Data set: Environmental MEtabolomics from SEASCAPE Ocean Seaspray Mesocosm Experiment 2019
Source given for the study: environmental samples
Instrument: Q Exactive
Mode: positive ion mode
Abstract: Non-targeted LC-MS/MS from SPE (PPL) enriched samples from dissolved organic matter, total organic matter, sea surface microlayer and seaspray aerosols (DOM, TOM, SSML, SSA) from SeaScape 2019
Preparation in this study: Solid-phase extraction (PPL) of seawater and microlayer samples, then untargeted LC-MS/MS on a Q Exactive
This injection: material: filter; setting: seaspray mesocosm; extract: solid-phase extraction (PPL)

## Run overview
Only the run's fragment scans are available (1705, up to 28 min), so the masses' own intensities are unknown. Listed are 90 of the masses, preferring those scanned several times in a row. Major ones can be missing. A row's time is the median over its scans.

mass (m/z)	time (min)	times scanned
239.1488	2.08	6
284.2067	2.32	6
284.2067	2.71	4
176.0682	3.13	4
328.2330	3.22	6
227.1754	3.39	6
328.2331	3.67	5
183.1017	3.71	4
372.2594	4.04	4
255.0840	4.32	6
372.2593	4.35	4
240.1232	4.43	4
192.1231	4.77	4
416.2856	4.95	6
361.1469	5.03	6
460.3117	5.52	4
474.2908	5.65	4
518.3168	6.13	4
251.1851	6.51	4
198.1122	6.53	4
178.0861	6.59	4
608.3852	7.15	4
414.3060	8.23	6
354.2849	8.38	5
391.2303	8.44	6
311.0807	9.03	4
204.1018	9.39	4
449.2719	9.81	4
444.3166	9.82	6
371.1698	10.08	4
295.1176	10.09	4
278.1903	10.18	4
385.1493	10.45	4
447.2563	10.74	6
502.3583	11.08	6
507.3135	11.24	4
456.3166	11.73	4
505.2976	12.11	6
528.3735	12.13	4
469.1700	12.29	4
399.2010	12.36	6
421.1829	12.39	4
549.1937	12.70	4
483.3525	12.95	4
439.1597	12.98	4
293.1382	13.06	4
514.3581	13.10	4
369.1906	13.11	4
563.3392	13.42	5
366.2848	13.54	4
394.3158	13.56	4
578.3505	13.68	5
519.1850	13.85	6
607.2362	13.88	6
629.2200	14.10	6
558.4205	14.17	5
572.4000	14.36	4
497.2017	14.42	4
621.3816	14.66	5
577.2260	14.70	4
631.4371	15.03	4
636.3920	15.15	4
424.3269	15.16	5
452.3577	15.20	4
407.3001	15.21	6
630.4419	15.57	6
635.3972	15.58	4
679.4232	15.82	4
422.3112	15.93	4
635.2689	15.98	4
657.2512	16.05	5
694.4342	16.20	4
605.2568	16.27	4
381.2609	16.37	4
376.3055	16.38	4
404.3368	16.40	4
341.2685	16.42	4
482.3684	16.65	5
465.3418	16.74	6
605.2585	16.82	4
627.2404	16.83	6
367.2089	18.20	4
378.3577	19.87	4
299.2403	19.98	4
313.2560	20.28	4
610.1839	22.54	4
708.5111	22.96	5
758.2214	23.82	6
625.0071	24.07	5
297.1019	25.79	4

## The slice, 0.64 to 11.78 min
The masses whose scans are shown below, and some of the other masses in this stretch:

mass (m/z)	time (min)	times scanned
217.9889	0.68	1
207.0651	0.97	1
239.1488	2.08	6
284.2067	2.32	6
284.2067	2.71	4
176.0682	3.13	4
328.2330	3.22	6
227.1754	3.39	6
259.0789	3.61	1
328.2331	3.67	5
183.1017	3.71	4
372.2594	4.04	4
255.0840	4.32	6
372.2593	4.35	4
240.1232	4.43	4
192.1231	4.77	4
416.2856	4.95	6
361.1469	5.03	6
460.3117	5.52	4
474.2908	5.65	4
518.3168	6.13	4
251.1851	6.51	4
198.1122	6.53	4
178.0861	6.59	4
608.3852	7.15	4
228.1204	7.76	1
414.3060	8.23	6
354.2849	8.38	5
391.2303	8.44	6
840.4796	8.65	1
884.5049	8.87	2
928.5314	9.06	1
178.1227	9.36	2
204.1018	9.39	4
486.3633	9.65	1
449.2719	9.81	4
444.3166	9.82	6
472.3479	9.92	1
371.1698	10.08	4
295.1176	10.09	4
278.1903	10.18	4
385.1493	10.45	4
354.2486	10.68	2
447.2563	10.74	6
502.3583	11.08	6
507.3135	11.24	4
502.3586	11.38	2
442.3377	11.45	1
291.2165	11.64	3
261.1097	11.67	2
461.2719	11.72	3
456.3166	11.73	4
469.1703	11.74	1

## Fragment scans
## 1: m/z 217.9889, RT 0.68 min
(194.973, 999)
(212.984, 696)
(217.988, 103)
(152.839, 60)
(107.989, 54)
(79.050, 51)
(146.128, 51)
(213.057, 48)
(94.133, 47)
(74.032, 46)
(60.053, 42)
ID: Reads as inorganic or metal-containing ion. This scan alone may not settle the call.

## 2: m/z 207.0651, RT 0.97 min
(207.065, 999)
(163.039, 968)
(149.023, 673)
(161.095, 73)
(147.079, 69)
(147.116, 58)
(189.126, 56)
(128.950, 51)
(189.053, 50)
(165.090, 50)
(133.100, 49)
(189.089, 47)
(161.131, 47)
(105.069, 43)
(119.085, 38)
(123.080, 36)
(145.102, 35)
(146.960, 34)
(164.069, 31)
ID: Tentative composition C11H11O4+. This spectrum alone may not be enough to confirm it.
Peak assignments: 105.069 C8H9+ | 149.023 C8H5O3+ (loss of C3H6O) | 163.039 C9H7O3+ (loss of C2H4O) | 207.065 C11H11O4+ (precursor)

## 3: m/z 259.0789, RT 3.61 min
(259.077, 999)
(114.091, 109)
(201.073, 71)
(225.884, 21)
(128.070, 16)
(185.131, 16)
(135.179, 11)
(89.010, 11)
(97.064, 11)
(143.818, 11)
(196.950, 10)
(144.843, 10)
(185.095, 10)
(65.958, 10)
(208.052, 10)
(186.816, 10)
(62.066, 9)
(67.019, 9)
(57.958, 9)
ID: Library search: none. No confident formula. By mass alone: 128.070 C6H10NO2+.

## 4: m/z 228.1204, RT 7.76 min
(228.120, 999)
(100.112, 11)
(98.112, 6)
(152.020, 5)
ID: C9H19NNaO4+; most likely C9H19NO4 as [M+Na]+. No structure assigned. Class: Carboxylic acids and derivatives. This ion alone may not settle the call.
Peak assignments: 100.112 C6H14N+ | 228.120 C9H19NNaO4+ (precursor)

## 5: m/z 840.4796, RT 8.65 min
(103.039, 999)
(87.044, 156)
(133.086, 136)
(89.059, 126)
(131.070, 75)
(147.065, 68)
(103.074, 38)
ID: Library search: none. No confident formula. By mass alone: 133.086 C6H13O3+, 131.070 C6H11O3+, 103.039 C4H7O3+, 89.059 C4H9O2+, 87.044 C4H7O2+.

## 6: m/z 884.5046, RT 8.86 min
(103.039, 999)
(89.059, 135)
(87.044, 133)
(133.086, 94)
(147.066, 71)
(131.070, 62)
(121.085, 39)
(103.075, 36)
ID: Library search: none. No confident formula. By mass alone: 133.086 C6H13O3+, 131.070 C6H11O3+, 103.039 C4H7O3+, 89.059 C4H9O2+, 87.044 C4H7O2+.

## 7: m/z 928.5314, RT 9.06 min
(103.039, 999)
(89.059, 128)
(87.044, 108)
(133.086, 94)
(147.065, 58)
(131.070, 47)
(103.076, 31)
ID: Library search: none. No confident formula. By mass alone: 147.065 C6H11O4+, 133.086 C6H13O3+, 103.039 C4H7O3+, 89.059 C4H9O2+, 87.044 C4H7O2+.

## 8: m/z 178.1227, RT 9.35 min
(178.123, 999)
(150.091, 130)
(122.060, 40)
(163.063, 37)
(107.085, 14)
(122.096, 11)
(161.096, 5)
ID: C11H16NO+; most likely C11H15NO as [M+H]+. No structure assigned.
Peak assignments: 107.085 C8H11+ (loss of C3H5NO) | 122.060 C7H8NO+ (loss of C4H8) | 122.096 C8H12N+ (loss of C3H4O) | 150.091 C9H12NO+ (loss of C2H4) | 161.096 C11H13O+ (loss of NH3) | 178.123 C11H16NO+ (precursor)

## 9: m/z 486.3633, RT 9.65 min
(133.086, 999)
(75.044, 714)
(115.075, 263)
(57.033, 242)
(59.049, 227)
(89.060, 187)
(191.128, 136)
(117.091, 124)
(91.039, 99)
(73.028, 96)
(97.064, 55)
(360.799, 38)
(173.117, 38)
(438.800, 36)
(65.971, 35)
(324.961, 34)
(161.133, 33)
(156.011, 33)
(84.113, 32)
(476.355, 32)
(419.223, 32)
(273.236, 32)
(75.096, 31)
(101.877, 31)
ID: Tentative composition C23H52NO9+. This spectrum alone may not be enough to confirm it.
Peak assignments: 57.033 C3H5O+ | 59.049 C3H7O+ | 73.028 C3H5O2+ | 75.044 C3H7O2+ | 89.060 C4H9O2+ | 91.039 C3H7O3+ | 97.064 C6H9O+ | 115.075 C6H11O2+ | 117.091 C6H13O2+ | 133.086 C6H13O3+ | 191.128 C9H19O4+

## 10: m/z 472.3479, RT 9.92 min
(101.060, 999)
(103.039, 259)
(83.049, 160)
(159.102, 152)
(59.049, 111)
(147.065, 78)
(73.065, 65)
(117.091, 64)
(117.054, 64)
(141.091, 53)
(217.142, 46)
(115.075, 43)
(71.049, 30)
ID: Tentative composition C22H50NO9+.
Peak assignments: 59.049 C3H7O+ | 73.065 C4H9O+ | 83.049 C5H7O+ | 101.060 C5H9O2+ | 103.039 C4H7O3+ | 115.075 C6H11O2+ | 117.054 C5H9O3+ | 117.091 C6H13O2+ | 141.091 C8H13O2+ | 147.065 C6H11O4+ | 159.102 C8H15O3+

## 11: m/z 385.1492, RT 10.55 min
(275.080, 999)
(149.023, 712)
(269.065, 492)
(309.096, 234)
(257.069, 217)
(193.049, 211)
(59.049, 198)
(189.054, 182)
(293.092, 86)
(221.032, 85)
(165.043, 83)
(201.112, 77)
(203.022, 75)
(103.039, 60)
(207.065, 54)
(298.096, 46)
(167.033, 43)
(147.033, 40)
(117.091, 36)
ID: C18H25O9+; most likely C18H24O9 as [M+H]+. No structure assigned. Class: Benzene and substituted derivatives.
Peak assignments: 59.049 C3H7O+ | 103.039 C4H7O3+ | 149.023 C8H5O3+ | 167.033 C8H7O4+ | 189.054 C11H9O3+ | 193.049 C10H9O4+ | 201.112 C10H17O4+ | 207.065 C11H11O4+ | 269.065 C12H13O7+ | 309.096 C15H17O7+ (loss of C3H8O2)

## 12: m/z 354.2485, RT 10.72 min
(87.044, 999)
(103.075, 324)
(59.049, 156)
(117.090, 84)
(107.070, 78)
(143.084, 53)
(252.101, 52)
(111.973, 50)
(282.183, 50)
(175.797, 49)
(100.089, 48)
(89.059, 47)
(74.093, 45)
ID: Tentative composition C16H36NO7+.
Peak assignments: 59.049 C3H7O+ | 87.044 C4H7O2+ | 89.059 C4H9O2+ | 103.075 C5H11O2+ | 107.070 C4H11O3+ | 117.090 C6H13O2+

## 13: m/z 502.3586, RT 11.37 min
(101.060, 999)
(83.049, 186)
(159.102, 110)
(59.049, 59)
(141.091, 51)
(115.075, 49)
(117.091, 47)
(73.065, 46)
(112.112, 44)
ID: Tentative composition C23H52NO10+.
Peak assignments: 59.049 C3H7O+ | 73.065 C4H9O+ | 83.049 C5H7O+ | 101.060 C5H9O2+ | 115.075 C6H11O2+ | 117.091 C6H13O2+ | 141.091 C8H13O2+ | 159.102 C8H15O3+

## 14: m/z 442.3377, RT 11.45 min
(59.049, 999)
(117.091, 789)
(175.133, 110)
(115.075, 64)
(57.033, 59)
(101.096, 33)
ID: [M+NH4]+ of C21H44O8, probably PPG (7), CC(O)COC(C)COC(C)COC(C)COC(C)COC(C)COC(C)CO. Class: Organooxygen compounds.
Peak assignments: 57.033 C3H5O+ | 59.049 C3H7O+ | 115.075 C6H11O2+ | 117.091 C6H13O2+ | 175.133 C9H19O3+
Candidates for C21H44O8 [M+NH4]+, with the chance of each: PPG (7), CC(O)COC(C)COC(C)COC(C)COC(C)COC(C)COC(C)CO, p=0.85 | CC(O)COCC(C)OCC(C)OCC(C)OCC(C)OCC(C)OCC(C)O, p=0.03 | none of these, p=0.12

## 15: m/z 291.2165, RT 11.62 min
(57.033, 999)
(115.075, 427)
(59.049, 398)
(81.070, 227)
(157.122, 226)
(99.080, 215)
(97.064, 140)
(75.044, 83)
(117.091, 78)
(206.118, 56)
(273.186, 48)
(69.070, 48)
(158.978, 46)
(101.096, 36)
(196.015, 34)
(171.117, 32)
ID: Tentatively C=CCOCC(C)OCC(C)OCC(C)OCC(C)O or a related isomer (C15H30O5, [M+H]+).
Peak assignments: 57.033 C3H5O+ | 59.049 C3H7O+ | 69.070 C5H9+ | 75.044 C3H7O2+ | 81.070 C6H9+ | 97.064 C6H9O+ | 99.080 C6H11O+ | 115.075 C6H11O2+ | 117.091 C6H13O2+ | 157.122 C9H17O2+
Candidates for C15H30O5 [M+H]+, with the chance of each: C=CCOCC(C)OCC(C)OCC(C)OCC(C)O, p=0.40 | 2-[2-[2-(2-prop-2-enoxypropoxy)propoxy]propoxy]propan-1-ol, C=CCOC(C)COC(C)COC(C)COC(C)CO, p=0.18 | none of these, p=0.42

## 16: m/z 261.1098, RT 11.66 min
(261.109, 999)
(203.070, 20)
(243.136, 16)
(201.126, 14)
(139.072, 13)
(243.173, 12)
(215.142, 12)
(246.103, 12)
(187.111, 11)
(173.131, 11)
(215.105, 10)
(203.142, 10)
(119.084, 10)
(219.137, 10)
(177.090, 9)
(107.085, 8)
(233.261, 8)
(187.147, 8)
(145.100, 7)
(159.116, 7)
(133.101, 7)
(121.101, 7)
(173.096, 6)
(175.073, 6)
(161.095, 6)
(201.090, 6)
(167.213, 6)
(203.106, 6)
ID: Tentative composition C13H18NaO4+. This scan alone may not settle the call.

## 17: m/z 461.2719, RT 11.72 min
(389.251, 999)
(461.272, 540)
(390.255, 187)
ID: C21H42NaO9+; most likely C21H42O9 as [M+Na]+. No structure assigned.
Peak assignments: 389.251 C18H38NaO7+ (loss of C3H4O2) | 461.272 C21H42NaO9+ (precursor)
Candidates for C21H42O9 [M+Na]+, with the chance of each: CC(O)COC(C)COC(C)COC(C)COC(C)COC(C)COCCC(=O)O, p=0.24 | CC(O)COC(C)COC(C)COC(C)COC(C)COC(C)COC(C)C(=O)O (in silico), p=0.11 | none of these, p=0.65

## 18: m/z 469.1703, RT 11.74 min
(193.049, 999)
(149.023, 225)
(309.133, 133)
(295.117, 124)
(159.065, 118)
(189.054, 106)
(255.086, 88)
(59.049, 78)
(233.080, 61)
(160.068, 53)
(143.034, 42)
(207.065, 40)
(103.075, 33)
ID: Ion formula C22H29O11+; adduct and structure open.
Peak assignments: 59.049 C3H7O+ | 143.034 C6H7O4+ | 149.023 C8H5O3+ | 159.065 C7H11O4+ | 189.054 C11H9O3+ | 193.049 C10H9O4+ | 233.080 C13H13O4+ | 255.086 C12H15O6+ | 295.117 C15H19O6+ | 309.133 C16H21O6+

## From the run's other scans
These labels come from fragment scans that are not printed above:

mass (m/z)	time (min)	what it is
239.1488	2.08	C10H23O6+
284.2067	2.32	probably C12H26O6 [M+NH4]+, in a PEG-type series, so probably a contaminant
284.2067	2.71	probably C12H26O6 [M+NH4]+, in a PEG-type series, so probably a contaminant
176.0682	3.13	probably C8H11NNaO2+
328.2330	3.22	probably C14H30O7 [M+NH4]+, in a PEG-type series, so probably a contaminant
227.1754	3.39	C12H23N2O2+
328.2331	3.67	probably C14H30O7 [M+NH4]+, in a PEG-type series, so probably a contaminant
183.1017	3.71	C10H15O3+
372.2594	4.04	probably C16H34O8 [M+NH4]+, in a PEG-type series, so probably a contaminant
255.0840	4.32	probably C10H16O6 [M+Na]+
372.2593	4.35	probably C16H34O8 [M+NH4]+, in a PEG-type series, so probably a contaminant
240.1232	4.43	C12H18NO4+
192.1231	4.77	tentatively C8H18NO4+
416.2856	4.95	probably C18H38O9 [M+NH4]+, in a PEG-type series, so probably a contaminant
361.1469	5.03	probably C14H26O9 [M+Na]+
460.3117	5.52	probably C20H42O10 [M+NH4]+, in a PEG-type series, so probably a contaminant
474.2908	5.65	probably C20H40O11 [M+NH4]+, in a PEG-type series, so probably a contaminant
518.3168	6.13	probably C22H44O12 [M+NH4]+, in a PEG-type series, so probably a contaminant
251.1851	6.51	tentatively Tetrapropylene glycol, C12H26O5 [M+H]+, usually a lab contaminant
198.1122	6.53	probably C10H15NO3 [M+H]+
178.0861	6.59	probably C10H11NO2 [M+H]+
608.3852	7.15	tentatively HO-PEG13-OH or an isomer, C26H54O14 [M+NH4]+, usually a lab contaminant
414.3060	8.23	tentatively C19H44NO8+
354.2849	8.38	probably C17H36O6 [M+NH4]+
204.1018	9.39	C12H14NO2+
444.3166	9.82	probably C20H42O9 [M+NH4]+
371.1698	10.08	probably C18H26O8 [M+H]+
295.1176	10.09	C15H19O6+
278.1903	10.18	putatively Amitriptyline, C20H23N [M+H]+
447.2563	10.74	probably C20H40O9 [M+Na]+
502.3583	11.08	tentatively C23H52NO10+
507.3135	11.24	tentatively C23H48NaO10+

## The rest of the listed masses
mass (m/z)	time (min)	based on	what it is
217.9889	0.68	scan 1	probably an inorganic or metal-containing ion
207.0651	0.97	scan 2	tentatively C11H11O4+
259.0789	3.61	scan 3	unknown
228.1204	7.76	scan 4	probably C9H19NO4 [M+Na]+
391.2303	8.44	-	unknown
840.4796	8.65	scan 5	unknown
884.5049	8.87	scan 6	unknown
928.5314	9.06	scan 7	unknown
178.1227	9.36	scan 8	probably C11H15NO [M+H]+
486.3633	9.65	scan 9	tentatively C23H52NO9+
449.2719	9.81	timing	probably [M+Na]+ of the molecule that gives 444.3166 (C20H42O9)
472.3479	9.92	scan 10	tentatively C22H50NO9+
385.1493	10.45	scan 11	probably C18H24O9 [M+H]+
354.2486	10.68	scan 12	tentatively C16H36NO7+
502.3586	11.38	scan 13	tentatively C23H52NO10+
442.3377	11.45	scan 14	likely PPG (7), C21H44O8 [M+NH4]+, usually a lab contaminant
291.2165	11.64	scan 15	tentatively C=CCOCC(C)OCC(C)OCC(C)OCC(C)O or an isomer, C15H30O5 [M+H]+, usually a lab contaminant
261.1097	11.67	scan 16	tentatively C13H18NaO4+
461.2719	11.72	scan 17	probably C21H42O9 [M+Na]+
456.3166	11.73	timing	probably [M+NH4]+ of the molecule that gives 461.2719 (C21H42O9)
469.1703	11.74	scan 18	C22H29O11+

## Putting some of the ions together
- At 9.82 min, 2 masses probably come from one molecule, C20H42O9: 444.3166 [M+NH4]+ and 449.2719 [M+Na]+.
- At 11.72 min, 2 masses probably come from one molecule, C21H42O9: 461.2719 [M+Na]+ and 456.3166 [M+NH4]+.